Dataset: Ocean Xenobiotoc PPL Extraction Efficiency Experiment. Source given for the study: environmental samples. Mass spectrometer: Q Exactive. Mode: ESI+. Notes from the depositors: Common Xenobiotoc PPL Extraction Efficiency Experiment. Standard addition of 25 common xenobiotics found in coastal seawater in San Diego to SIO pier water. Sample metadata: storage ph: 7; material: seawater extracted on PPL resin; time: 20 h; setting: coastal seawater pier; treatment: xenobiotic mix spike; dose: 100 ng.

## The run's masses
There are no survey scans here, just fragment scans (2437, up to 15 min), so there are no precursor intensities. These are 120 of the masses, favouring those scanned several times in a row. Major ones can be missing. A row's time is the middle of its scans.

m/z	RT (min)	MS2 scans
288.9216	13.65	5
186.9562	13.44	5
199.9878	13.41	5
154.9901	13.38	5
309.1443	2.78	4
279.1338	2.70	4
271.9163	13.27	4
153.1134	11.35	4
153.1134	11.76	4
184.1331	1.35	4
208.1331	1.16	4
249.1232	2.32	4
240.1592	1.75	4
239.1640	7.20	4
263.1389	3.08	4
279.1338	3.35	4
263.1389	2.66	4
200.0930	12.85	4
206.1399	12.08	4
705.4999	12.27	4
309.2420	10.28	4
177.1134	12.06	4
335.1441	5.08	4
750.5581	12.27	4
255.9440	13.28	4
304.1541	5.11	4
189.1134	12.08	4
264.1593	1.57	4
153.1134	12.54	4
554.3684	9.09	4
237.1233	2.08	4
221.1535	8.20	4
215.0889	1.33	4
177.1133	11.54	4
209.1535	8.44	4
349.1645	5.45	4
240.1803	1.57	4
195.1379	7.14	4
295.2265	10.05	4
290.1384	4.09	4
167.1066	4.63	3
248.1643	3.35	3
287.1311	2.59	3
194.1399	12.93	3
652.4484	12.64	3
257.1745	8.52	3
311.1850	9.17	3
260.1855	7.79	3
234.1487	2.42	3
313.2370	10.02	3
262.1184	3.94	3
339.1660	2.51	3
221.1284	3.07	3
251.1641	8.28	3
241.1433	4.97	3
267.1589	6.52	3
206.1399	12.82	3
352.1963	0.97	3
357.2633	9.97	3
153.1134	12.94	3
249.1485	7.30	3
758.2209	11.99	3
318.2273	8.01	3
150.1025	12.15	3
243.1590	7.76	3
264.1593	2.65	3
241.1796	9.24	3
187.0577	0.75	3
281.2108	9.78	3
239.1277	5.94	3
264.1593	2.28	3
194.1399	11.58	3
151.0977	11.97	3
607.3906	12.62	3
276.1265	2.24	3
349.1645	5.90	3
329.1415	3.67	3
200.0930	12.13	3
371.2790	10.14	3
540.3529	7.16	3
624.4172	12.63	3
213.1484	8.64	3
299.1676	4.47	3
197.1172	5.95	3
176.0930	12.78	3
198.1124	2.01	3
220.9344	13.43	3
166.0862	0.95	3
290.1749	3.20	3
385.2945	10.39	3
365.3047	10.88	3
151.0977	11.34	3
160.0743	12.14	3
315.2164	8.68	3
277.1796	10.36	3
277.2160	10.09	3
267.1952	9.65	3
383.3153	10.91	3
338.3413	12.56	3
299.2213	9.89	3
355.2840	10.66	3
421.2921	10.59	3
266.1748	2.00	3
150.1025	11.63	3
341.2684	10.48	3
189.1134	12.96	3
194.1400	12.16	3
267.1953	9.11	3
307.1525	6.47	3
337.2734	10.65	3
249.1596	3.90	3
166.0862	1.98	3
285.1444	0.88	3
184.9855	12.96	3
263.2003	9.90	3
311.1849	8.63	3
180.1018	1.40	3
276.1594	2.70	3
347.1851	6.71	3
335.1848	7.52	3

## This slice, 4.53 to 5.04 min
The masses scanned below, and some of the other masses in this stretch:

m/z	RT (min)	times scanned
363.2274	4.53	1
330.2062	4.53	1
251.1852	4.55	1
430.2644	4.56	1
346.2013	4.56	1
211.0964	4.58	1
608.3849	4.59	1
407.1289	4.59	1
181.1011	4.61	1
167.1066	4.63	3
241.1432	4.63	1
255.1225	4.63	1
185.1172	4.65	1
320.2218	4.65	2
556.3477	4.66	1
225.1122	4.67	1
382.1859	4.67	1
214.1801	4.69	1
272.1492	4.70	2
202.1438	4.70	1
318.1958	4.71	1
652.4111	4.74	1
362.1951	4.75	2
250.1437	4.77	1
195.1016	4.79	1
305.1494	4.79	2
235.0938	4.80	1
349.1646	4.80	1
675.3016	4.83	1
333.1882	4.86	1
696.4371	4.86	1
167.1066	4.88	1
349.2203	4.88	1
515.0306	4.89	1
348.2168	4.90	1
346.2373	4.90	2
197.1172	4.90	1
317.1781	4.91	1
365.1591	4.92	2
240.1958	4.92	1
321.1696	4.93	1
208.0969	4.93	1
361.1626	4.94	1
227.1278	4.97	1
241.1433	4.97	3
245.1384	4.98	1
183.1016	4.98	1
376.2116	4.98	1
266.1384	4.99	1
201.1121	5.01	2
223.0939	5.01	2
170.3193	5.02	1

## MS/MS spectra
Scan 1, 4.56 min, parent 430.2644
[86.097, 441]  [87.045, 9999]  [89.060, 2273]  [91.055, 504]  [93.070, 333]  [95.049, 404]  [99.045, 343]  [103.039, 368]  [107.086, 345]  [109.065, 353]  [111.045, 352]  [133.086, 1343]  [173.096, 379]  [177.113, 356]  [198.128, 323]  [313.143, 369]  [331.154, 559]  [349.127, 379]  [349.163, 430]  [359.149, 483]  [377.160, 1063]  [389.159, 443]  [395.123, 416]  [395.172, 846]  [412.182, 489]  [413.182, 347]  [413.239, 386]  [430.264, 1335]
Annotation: Likely formula C18H36O10 ([M+NH4]+, ion C18H40NO10+). Confidence 0.94.
Candidates for C18H36O10 [M+NH4]+, with the chance of each:
- CC(=O)OCCOCCOCCOCCOCCOCCOCCOCCO (in silico): 0.10
- COC(=O)CCOCCOCCOCCOCCOCCOCCOCCO: 0.03
- OCCOCCOCCOCCOC=COCCOCCOCCOCCO (in silico): 0.03
- not listed: 0.84
Assigned peaks:
- m/z 87.045 C4H7O2+
- m/z 89.060 C4H9O2+
- m/z 91.055 C7H7+
- m/z 95.049 C6H7O+
- m/z 430.264 precursor

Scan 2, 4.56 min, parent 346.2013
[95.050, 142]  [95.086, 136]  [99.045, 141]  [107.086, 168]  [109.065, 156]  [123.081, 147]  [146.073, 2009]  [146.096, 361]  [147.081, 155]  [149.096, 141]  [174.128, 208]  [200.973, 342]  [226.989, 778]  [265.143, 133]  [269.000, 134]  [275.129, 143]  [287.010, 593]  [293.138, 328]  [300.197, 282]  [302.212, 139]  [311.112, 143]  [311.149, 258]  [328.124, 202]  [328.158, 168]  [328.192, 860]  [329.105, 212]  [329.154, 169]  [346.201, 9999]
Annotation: Ion formula C20H28NO4+; adduct and structure open. Confidence 0.99.
Assigned peaks:
- m/z 95.050 C6H7O+
- m/z 95.086 C7H11+
- m/z 99.045 C5H7O2+
- m/z 107.086 C8H11+
- m/z 109.065 C7H9O+
- m/z 123.081 C8H11O+
- m/z 146.073 C10H10O+•
- m/z 146.096 C10H12N+
- m/z 147.081 C10H11O+
- m/z 149.096 C10H13O+
- m/z 174.128 C12H16N+
- m/z 265.143 C15H21O4+
- m/z 275.129 C16H19O4+
- m/z 300.197 C19H26NO2+
- m/z 302.212 C19H28NO2+
- m/z 328.192 C20H26NO3+
- m/z 346.201 precursor

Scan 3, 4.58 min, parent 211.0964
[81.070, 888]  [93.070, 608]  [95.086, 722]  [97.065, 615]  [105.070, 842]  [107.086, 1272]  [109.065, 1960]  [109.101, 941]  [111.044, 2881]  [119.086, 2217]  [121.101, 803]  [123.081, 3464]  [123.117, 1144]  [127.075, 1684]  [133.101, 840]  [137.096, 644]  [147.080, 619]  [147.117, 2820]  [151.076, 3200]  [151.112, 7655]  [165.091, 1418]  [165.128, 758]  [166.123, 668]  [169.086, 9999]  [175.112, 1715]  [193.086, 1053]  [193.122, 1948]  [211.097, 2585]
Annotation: Likely formula C11H14O4 ([M+H]+, ion C11H15O4+). Confidence 0.97.
Assigned peaks:
- m/z 81.070 C6H9+
- m/z 93.070 C7H9+
- m/z 95.086 C7H11+
- m/z 97.065 C6H9O+
- m/z 105.070 C8H9+
- m/z 107.086 C8H11+
- m/z 109.065 C7H9O+
- m/z 109.101 C8H13+
- m/z 111.044 C6H7O2+
- m/z 119.086 C9H11+
- m/z 123.081 C8H11O+
- m/z 123.117 C9H15+
- m/z 127.075 C7H11O2+
- m/z 137.096 C9H13O+
- m/z 147.080 C10H11O+
- m/z 151.076 C9H11O2+
- m/z 165.091 C10H13O2+
- m/z 169.086 C9H13O3+
- m/z 193.086 C11H13O3+
- m/z 211.097 precursor

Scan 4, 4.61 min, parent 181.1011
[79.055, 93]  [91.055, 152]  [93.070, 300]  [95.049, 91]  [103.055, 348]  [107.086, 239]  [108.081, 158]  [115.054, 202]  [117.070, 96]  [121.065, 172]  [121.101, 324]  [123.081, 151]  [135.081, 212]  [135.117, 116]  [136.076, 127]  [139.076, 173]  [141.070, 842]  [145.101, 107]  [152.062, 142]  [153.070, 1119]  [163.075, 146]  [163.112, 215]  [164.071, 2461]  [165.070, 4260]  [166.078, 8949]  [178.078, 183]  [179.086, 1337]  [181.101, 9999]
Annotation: Ion formula C14H13+; adduct and structure open. Confidence 1.00.
Assigned peaks:
- m/z 141.070 C11H9+
- m/z 153.070 C12H9+
- m/z 165.070 C13H9+
- m/z 166.078 C13H10+•
- m/z 181.101 precursor

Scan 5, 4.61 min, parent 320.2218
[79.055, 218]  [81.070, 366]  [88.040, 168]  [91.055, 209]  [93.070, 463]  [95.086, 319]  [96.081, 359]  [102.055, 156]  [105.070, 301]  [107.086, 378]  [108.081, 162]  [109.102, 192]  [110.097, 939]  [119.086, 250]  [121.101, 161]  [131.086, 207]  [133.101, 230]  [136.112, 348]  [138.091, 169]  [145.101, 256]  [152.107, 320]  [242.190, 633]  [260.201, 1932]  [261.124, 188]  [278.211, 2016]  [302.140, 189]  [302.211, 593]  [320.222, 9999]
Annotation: Ion formula C19H30NO3+; adduct and structure open. Confidence 1.00.
Assigned peaks:
- m/z 79.055 C6H7+
- m/z 81.070 C6H9+
- m/z 88.040 C3H6NO2+
- m/z 91.055 C7H7+
- m/z 93.070 C7H9+
- m/z 95.086 C7H11+
- m/z 96.081 C6H10N+
- m/z 102.055 C4H8NO2+
- m/z 105.070 C8H9+
- m/z 107.086 C8H11+
- m/z 108.081 C7H10N+
- m/z 109.102 C8H13+
- m/z 110.097 C7H12N+
- m/z 119.086 C9H11+
- m/z 131.086 C10H11+
- m/z 136.112 C9H14N+
- m/z 138.091 C8H12NO+
- m/z 145.101 C11H13+
- m/z 152.107 C9H14NO+
- m/z 242.190 C17H24N+
- m/z 260.201 C17H26NO+
- m/z 278.211 C17H28NO2+
- m/z 302.211 C19H28NO2+
- m/z 320.222 precursor

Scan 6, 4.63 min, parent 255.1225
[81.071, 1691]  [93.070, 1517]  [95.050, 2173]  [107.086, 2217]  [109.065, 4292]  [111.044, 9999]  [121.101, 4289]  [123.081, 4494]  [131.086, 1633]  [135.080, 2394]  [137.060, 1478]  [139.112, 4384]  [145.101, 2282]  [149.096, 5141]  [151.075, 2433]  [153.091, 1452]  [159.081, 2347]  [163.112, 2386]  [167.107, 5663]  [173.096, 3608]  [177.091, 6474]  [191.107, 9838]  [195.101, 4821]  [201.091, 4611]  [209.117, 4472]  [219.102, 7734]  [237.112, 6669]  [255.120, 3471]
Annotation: Ion formula C13H19O5+; adduct and structure open. Confidence 0.99.
Assigned peaks:
- m/z 81.071 C6H9+
- m/z 93.070 C7H9+
- m/z 95.050 C6H7O+
- m/z 107.086 C8H11+
- m/z 109.065 C7H9O+
- m/z 111.044 C6H7O2+
- m/z 123.081 C8H11O+
- m/z 131.086 C10H11+
- m/z 135.080 C9H11O+
- m/z 137.060 C8H9O2+
- m/z 139.112 C9H15O+
- m/z 145.101 C11H13+
- m/z 149.096 C10H13O+
- m/z 151.075 C9H11O2+
- m/z 153.091 C9H13O2+
- m/z 159.081 C11H11O+
- m/z 163.112 C11H15O+
- m/z 167.107 C10H15O2+
- m/z 173.096 C12H13O+
- m/z 177.091 C11H13O2+
- m/z 191.107 C12H15O2+
- m/z 195.101 C11H15O3+
- m/z 201.091 C13H13O2+
- m/z 209.117 C12H17O3+
- m/z 219.102 C13H15O3+
- m/z 237.112 C13H17O4+
- m/z 255.120 precursor

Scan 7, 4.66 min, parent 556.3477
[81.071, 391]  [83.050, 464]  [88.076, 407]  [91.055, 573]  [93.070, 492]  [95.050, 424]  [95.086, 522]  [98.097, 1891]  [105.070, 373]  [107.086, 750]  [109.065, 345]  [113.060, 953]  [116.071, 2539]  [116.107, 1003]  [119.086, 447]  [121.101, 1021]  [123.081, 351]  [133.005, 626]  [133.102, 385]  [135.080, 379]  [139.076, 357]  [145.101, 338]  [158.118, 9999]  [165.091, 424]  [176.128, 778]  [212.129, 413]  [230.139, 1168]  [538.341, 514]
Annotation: Likely formula C29H49NO9 ([M+H]+, ion C29H50NO9+). Confidence 0.94. Class: Organooxygen compounds.
Candidates for C29H49NO9 [M+H]+, with the chance of each:
- CCC1OC(=O)C(C)C(O)C(C)C(OC2OC(C)CC(N(C)C)C2O)C2(C)CC(C)C3(OC1(C)C=C3CO)O2: 0.20
- CCC1OOC(=O)C(C)C(O)C(C)C(OC2OC(C)CC(N(C)C)C2O)C2(C)CC(C)C3(OC1(C)C=C3C)O2: 0.04
- CCC1OC(=O)C(C)C(=O)C(C)C(OC2OC(C)CC(N(C)C)C2O)C2(C)CC(C)C3(O2)OC1(C)C(O)C3C (in silico): 0.03
- not listed: 0.73
Assigned peaks:
- m/z 83.050 C5H7O+
- m/z 88.076 C4H10NO+
- m/z 91.055 C7H7+
- m/z 93.070 C7H9+
- m/z 95.050 C6H7O+
- m/z 95.086 C7H11+
- m/z 98.097 C6H12N+
- m/z 107.086 C8H11+
- m/z 113.060 C6H9O2+
- m/z 116.071 C5H10NO2+
- m/z 116.107 C6H14NO+
- m/z 119.086 C9H11+
- m/z 158.118 C8H16NO2+
- m/z 165.091 C10H13O2+
- m/z 176.128 C8H18NO3+
- m/z 212.129 C11H18NO3+
- m/z 230.139 C11H20NO4+

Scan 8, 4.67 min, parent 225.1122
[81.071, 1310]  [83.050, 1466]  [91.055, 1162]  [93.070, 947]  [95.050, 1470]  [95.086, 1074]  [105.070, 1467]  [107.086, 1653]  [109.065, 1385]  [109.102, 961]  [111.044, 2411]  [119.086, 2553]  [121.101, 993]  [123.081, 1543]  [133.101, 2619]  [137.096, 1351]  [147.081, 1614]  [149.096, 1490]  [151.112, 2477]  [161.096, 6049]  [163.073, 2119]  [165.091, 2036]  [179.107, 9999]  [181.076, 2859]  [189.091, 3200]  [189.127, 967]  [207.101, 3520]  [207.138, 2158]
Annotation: Likely formula C12H16O4 ([M+H]+, ion C12H17O4+). Confidence 0.88.
Assigned peaks:
- m/z 81.071 C6H9+
- m/z 83.050 C5H7O+
- m/z 91.055 C7H7+
- m/z 93.070 C7H9+
- m/z 95.050 C6H7O+
- m/z 95.086 C7H11+
- m/z 105.070 C8H9+
- m/z 107.086 C8H11+
- m/z 109.065 C7H9O+
- m/z 109.102 C8H13+
- m/z 111.044 C6H7O2+
- m/z 119.086 C9H11+
- m/z 123.081 C8H11O+
- m/z 137.096 C9H13O+
- m/z 147.081 C10H11O+
- m/z 149.096 C10H13O+
- m/z 151.112 C10H15O+
- m/z 161.096 C11H13O+
- m/z 165.091 C10H13O2+
- m/z 179.107 C11H15O2+
- m/z 189.091 C12H13O2+
- m/z 207.101 C12H15O3+

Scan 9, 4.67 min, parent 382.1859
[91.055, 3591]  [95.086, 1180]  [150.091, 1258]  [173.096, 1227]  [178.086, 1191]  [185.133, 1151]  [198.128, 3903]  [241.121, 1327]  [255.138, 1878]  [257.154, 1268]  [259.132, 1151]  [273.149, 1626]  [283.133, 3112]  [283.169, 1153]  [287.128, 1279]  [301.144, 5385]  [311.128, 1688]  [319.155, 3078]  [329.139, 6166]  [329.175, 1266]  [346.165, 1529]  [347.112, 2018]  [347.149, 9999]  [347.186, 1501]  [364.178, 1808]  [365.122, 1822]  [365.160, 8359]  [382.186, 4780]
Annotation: Ion formula C19H28NO7+; adduct and structure open. Confidence 1.00.
Assigned peaks:
- m/z 91.055 C7H7+
- m/z 95.086 C7H11+
- m/z 150.091 C9H12NO+
- m/z 173.096 C12H13O+
- m/z 178.086 C10H12NO2+
- m/z 185.133 C14H17+
- m/z 198.128 C14H16N+
- m/z 255.138 C17H19O2+
- m/z 257.154 C17H21O2+
- m/z 273.149 C17H21O3+
- m/z 283.133 C18H19O3+
- m/z 287.128 C17H19O4+
- m/z 301.144 C18H21O4+
- m/z 311.128 C19H19O4+
- m/z 319.155 C18H23O5+
- m/z 329.139 C19H21O5+
- m/z 346.165 C19H24NO5+
- m/z 347.149 C19H23O6+
- m/z 365.160 C19H25O7+
- m/z 382.186 precursor

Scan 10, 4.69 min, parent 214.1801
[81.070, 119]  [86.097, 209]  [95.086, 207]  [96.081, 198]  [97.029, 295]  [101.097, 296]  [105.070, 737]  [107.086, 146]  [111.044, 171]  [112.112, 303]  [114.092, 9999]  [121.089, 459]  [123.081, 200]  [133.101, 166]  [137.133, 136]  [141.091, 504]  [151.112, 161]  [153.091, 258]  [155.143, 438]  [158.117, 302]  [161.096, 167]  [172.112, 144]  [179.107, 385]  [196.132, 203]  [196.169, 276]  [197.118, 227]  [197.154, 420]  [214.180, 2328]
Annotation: Ion formula C12H24NO2+; adduct and structure open. Confidence 0.99.
Assigned peaks:
- m/z 105.070 C8H9+
- m/z 114.092 C6H12NO+
- m/z 141.091 C8H13O2+
- m/z 155.143 C10H19O+
- m/z 197.154 C12H21O2+
- m/z 214.180 precursor

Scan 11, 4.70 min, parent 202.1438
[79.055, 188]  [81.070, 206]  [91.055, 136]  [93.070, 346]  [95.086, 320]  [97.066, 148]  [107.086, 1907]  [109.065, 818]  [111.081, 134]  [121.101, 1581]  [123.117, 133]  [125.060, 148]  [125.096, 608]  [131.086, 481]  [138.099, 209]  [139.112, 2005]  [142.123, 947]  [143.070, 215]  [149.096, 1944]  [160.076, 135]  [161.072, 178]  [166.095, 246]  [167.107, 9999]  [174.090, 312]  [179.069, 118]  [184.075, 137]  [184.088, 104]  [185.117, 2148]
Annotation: Ion formula C10H20NO3+; adduct and structure open. Confidence 1.00. Class: Lactones.
Assigned peaks:
- m/z 107.086 C8H11+
- m/z 109.065 C7H9O+
- m/z 125.096 C8H13O+
- m/z 131.086 C10H11+
- m/z 139.112 C9H15O+
- m/z 149.096 C10H13O+
- m/z 167.107 C10H15O2+
- m/z 185.117 C10H17O3+

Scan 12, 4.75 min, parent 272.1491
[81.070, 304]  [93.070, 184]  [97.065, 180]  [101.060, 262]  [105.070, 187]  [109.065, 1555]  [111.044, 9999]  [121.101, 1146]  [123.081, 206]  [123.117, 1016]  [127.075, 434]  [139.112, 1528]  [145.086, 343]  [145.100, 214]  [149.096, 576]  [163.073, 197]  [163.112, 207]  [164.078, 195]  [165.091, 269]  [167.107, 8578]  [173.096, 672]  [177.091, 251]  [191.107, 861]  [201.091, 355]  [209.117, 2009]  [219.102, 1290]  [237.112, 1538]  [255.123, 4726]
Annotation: Likely formula C13H18O5 ([M+NH4]+, ion C13H22NO5+). Confidence 0.98.
Assigned peaks:
- m/z 109.065 C7H9O+
- m/z 111.044 C6H7O2+
- m/z 123.117 C9H15+
- m/z 127.075 C7H11O2+
- m/z 139.112 C9H15O+
- m/z 149.096 C10H13O+
- m/z 167.107 C10H15O2+
- m/z 173.096 C12H13O+
- m/z 191.107 C12H15O2+
- m/z 209.117 C12H17O3+
- m/z 219.102 C13H15O3+
- m/z 237.112 C13H17O4+
- m/z 255.123 C13H19O5+

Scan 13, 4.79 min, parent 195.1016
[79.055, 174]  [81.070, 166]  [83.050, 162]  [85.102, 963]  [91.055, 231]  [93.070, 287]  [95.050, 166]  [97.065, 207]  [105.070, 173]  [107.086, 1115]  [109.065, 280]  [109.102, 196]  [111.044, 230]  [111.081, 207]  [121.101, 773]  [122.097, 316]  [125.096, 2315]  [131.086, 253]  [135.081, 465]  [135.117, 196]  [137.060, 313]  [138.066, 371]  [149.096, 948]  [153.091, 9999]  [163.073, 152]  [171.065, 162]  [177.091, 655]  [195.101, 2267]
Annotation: Ion formula C11H15O3+; adduct and structure open. Confidence 1.00.
Assigned peaks:
- m/z 107.086 C8H11+
- m/z 125.096 C8H13O+
- m/z 135.081 C9H11O+
- m/z 149.096 C10H13O+
- m/z 153.091 C9H13O2+
- m/z 177.091 C11H13O2+
- m/z 195.101 precursor

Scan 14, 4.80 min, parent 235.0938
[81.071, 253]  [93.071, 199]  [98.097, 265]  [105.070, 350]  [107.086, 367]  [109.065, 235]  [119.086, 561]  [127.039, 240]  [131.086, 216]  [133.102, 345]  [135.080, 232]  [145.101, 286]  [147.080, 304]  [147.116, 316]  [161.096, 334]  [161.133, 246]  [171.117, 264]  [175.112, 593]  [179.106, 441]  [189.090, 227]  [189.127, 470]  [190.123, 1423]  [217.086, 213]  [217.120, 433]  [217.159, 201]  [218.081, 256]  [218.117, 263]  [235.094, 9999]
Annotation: Ion formula C11H16NaO4+; adduct and structure open. Another ion of the same compound would help confirm this. Confidence 0.98.
Assigned peaks:
- m/z 81.071 C6H9+
- m/z 93.071 C7H9+
- m/z 105.070 C8H9+
- m/z 107.086 C8H11+
- m/z 109.065 C7H9O+
- m/z 119.086 C9H11+
- m/z 127.039 C6H7O3+
- m/z 131.086 C10H11+
- m/z 135.080 C9H11O+
- m/z 147.080 C10H11O+
- m/z 161.096 C11H13O+
- m/z 235.094 precursor

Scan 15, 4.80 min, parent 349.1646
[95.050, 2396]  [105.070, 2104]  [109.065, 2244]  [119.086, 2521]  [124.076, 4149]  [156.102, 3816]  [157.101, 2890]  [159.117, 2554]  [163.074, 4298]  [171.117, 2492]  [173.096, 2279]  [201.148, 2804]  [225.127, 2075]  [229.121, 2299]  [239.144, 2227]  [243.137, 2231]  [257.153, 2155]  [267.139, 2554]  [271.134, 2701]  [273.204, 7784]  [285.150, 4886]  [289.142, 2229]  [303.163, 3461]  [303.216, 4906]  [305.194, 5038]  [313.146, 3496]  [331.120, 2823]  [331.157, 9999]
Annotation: Likely formula C19H24O6 ([M+H]+, ion C19H25O6+).

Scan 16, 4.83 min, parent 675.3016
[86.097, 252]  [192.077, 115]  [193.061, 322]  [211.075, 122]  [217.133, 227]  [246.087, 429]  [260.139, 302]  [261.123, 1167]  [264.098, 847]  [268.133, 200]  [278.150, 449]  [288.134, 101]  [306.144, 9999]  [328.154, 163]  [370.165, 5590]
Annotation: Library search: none. Formula candidates: C36H43N4O9+, score 0.09.

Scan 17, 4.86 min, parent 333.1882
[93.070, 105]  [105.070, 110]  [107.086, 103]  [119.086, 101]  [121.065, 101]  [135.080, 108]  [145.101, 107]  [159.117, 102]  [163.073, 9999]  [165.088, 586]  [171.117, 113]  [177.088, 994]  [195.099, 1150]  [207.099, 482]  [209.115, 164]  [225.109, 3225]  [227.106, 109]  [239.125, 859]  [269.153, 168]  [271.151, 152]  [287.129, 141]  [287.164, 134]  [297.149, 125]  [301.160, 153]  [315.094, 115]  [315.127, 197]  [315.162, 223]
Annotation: Likely formula C12H24N6O5 ([M+H]+, ion C12H25N6O5+). Confidence 0.97.
Candidates for C12H24N6O5 [M+H]+, with the chance of each:
- COCN(COC)c1nc(NCO)nc(N(COC)COC)n1: 0.47
- COCNc1nc(N(CO)COC)nc(N(COC)COC)n1: 0.30
- not listed: 0.23
Assigned peaks:
- m/z 163.073 C6H7N6+
- m/z 165.088 C6H9N6+
- m/z 177.088 C7H9N6+
- m/z 239.125 C9H15N6O2+

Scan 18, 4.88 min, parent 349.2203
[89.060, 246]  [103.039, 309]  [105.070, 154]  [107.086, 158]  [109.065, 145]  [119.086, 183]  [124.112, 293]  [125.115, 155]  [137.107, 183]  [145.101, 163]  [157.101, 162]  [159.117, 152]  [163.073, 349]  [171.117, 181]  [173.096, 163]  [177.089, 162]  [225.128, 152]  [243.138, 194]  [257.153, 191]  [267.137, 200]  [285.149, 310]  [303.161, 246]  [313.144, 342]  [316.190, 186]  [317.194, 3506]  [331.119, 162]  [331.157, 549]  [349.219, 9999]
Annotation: Tentative composition C20H30NO4+. The selected precursor is its M+1 isotope peak.

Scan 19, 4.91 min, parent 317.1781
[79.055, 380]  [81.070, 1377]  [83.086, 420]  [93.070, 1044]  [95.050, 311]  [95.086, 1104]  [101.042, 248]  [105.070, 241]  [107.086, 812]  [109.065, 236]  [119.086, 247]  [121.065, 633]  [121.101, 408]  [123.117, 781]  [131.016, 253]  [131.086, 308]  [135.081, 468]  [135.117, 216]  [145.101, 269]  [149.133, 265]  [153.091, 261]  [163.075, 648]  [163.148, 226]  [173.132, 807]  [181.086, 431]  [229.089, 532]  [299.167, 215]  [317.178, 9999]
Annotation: Precursor ion composition C16H29O4S+; no structure assigned.
Assigned peaks:
- m/z 79.055 C6H7+
- m/z 81.070 C6H9+
- m/z 83.086 C6H11+
- m/z 93.070 C7H9+
- m/z 95.050 C6H7O+
- m/z 95.086 C7H11+
- m/z 101.042 C5H9S+
- m/z 105.070 C8H9+
- m/z 107.086 C8H11+
- m/z 109.065 C7H9O+
- m/z 119.086 C9H11+
- m/z 121.065 C8H9O+
- m/z 123.117 C9H15+
- m/z 131.016 C5H7O2S+
- m/z 131.086 C10H11+
- m/z 135.081 C9H11O+
- m/z 135.117 C10H15+
- m/z 145.101 C11H13+
- m/z 149.133 C11H17+
- m/z 153.091 C9H13O2+
- m/z 163.148 C12H19+
- m/z 173.132 C13H17+
- m/z 181.086 C10H13O3+
- m/z 229.089 C11H17O3S+
- m/z 317.178 precursor

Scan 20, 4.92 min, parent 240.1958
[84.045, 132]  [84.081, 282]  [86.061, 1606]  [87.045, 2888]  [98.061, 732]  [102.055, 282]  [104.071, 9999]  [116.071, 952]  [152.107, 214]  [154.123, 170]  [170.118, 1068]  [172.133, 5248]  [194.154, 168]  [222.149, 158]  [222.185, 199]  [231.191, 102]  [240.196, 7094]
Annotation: Ion formula C14H26NO2+; adduct and structure open. Confidence 1.00.
Assigned peaks:
- m/z 86.061 C4H8NO+
- m/z 87.045 C4H7O2+
- m/z 98.061 C5H8NO+
- m/z 104.071 C4H10NO2+
- m/z 116.071 C5H10NO2+
- m/z 170.118 C9H16NO2+
- m/z 172.133 C9H18NO2+
- m/z 240.196 precursor

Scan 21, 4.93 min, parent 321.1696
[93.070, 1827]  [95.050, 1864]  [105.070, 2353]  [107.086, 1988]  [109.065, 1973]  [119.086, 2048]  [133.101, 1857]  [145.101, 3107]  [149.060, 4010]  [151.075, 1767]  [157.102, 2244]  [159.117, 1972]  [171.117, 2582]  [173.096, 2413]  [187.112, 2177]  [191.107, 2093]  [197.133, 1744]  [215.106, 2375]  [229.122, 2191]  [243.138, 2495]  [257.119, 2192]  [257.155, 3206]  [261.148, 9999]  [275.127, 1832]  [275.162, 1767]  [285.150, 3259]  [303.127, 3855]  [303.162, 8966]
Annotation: Ion formula C18H25O5+; adduct and structure open. Confidence 1.00.
Assigned peaks:
- m/z 93.070 C7H9+
- m/z 95.050 C6H7O+
- m/z 105.070 C8H9+
- m/z 107.086 C8H11+
- m/z 109.065 C7H9O+
- m/z 119.086 C9H11+
- m/z 145.101 C11H13+
- m/z 149.060 C9H9O2+
- m/z 151.075 C9H11O2+
- m/z 157.102 C12H13+
- m/z 159.117 C12H15+
- m/z 171.117 C13H15+
- m/z 173.096 C12H13O+
- m/z 187.112 C13H15O+
- m/z 191.107 C12H15O2+
- m/z 197.133 C15H17+
- m/z 215.106 C14H15O2+
- m/z 243.138 C16H19O2+
- m/z 257.155 C17H21O2+
- m/z 261.148 C16H21O3+

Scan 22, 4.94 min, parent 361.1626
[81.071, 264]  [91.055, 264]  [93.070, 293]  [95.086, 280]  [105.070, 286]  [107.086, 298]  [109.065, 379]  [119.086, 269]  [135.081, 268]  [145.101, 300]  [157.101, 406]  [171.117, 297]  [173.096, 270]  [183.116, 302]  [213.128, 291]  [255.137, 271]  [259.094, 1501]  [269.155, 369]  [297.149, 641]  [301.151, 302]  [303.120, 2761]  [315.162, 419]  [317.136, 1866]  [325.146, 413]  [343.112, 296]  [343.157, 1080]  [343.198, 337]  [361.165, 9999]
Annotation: Ion formula C18H26NaO6+; adduct and structure open. Another ion of the same compound would help confirm this. Confidence 0.94.
Assigned peaks:
- m/z 81.071 C6H9+
- m/z 91.055 C7H7+
- m/z 93.070 C7H9+
- m/z 95.086 C7H11+
- m/z 105.070 C8H9+
- m/z 107.086 C8H11+
- m/z 109.065 C7H9O+
- m/z 119.086 C9H11+
- m/z 135.081 C9H11O+
- m/z 145.101 C11H13+
- m/z 157.101 C12H13+
- m/z 171.117 C13H15+
- m/z 173.096 C12H13O+
- m/z 213.128 C15H17O+
- m/z 255.137 C15H20NaO2+
- m/z 259.094 C13H16NaO4+
- m/z 269.155 C18H21O2+
- m/z 303.120 C15H20NaO5+
- m/z 317.136 C16H22NaO5+
- m/z 361.165 precursor

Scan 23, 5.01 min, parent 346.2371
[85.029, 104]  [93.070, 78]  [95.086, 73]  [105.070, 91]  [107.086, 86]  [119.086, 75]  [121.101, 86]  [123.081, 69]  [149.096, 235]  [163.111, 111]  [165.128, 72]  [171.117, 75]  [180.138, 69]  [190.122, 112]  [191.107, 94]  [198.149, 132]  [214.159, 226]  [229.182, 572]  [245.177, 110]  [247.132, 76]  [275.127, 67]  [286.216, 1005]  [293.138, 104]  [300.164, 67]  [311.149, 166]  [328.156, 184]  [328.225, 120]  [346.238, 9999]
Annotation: Ion formula C21H32NO3+; adduct and structure open. Confidence 0.98.
Candidates for C21H31NO3 [M+H]+, with the chance of each:
- CC(=O)OC1CCC2C3CCC4CC(=O)C(N)=CC4(C)C3CCC12C: 0.07
- CC(=O)OC1CCC2(C)C(=CC(=NO)C3C4CCCC4(C)CCC32)C1: 0.07
- CC(=O)OC1CCC2(C)C(=CCC3C2CCC2(C)C(=NO)CCC32)C1: 0.07
- CC(=O)OC1CCC2C3CC=C4N(C)C(=O)CCC4(C)C3CCC12C: 0.03
- not listed: 0.76
Assigned peaks:
- m/z 85.029 C4H5O2+
- m/z 93.070 C7H9+
- m/z 95.086 C7H11+
- m/z 105.070 C8H9+
- m/z 107.086 C8H11+
- m/z 119.086 C9H11+
- m/z 123.081 C8H11O+
- m/z 149.096 C10H13O+
- m/z 163.111 C11H15O+
- m/z 165.128 C11H17O+
- m/z 171.117 C13H15+
- m/z 180.138 C11H18NO+
- m/z 190.122 C12H16NO+
- m/z 191.107 C12H15O2+
- m/z 198.149 C11H20NO2+
- m/z 214.159 C15H20N+
- m/z 229.182 C16H23N+•
- m/z 245.177 C16H23NO+•
- m/z 286.216 C19H28NO+
- m/z 346.238 precursor

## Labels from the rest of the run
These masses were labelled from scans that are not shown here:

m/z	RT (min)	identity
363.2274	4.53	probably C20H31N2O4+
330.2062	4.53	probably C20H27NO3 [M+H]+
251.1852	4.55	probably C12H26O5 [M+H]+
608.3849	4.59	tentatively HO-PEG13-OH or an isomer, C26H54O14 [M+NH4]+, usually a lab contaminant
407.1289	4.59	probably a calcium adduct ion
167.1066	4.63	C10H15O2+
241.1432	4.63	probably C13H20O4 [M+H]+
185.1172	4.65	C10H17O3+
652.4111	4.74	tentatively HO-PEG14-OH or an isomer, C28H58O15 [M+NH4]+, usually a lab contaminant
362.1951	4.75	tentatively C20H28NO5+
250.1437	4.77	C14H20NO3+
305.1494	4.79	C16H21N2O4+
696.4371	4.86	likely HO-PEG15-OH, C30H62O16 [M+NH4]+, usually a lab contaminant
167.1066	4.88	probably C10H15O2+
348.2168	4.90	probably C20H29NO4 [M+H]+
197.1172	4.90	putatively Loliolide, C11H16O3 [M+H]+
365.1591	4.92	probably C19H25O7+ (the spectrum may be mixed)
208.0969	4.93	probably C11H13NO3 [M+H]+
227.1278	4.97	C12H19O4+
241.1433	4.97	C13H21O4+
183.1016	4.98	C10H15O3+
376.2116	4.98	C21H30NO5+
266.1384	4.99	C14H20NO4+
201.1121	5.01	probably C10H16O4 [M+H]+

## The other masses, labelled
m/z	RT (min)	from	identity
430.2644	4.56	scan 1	probably C18H36O10 [M+NH4]+
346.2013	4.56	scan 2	C20H28NO4+
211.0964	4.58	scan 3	probably C11H14O4 [M+H]+
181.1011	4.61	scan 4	C14H13+
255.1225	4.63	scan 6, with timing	probably [M+H]+ of the molecule that gives 272.1492 (C13H18O5)
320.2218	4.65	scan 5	C19H30NO3+
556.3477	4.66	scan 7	probably C29H49NO9 [M+H]+
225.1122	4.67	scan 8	probably C12H16O4 [M+H]+
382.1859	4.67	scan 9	C19H28NO7+
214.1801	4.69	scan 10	C12H24NO2+
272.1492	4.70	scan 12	probably C13H18O5 [M+NH4]+
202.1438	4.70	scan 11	C10H20NO3+
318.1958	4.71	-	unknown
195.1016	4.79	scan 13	C11H15O3+
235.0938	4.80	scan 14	probably C11H16NaO4+
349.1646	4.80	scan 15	probably C19H24O6 [M+H]+
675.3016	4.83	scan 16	unknown
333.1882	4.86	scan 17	probably C12H24N6O5 [M+H]+
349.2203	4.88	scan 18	perhaps an isotope peak of C20H30NO4+
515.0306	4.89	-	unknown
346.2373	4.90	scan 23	C21H32NO3+
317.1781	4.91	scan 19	C16H29O4S+
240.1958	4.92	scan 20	C14H26NO2+
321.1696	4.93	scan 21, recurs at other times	C18H25O5+ (perhaps background, or a peak's tail)
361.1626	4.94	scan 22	probably C18H26NaO6+
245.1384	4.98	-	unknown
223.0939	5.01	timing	probably [M+Na]+ of the molecule that gives 201.1121 (C10H16O4)
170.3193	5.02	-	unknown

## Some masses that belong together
- At 4.70 min, 2 masses probably come from one molecule, C13H18O5: 272.1492 [M+NH4]+ and 255.1225 [M+H]+.
- At 5.01 min, 2 masses probably come from one molecule, C10H16O4: 201.1121 [M+H]+ and 223.0939 [M+Na]+.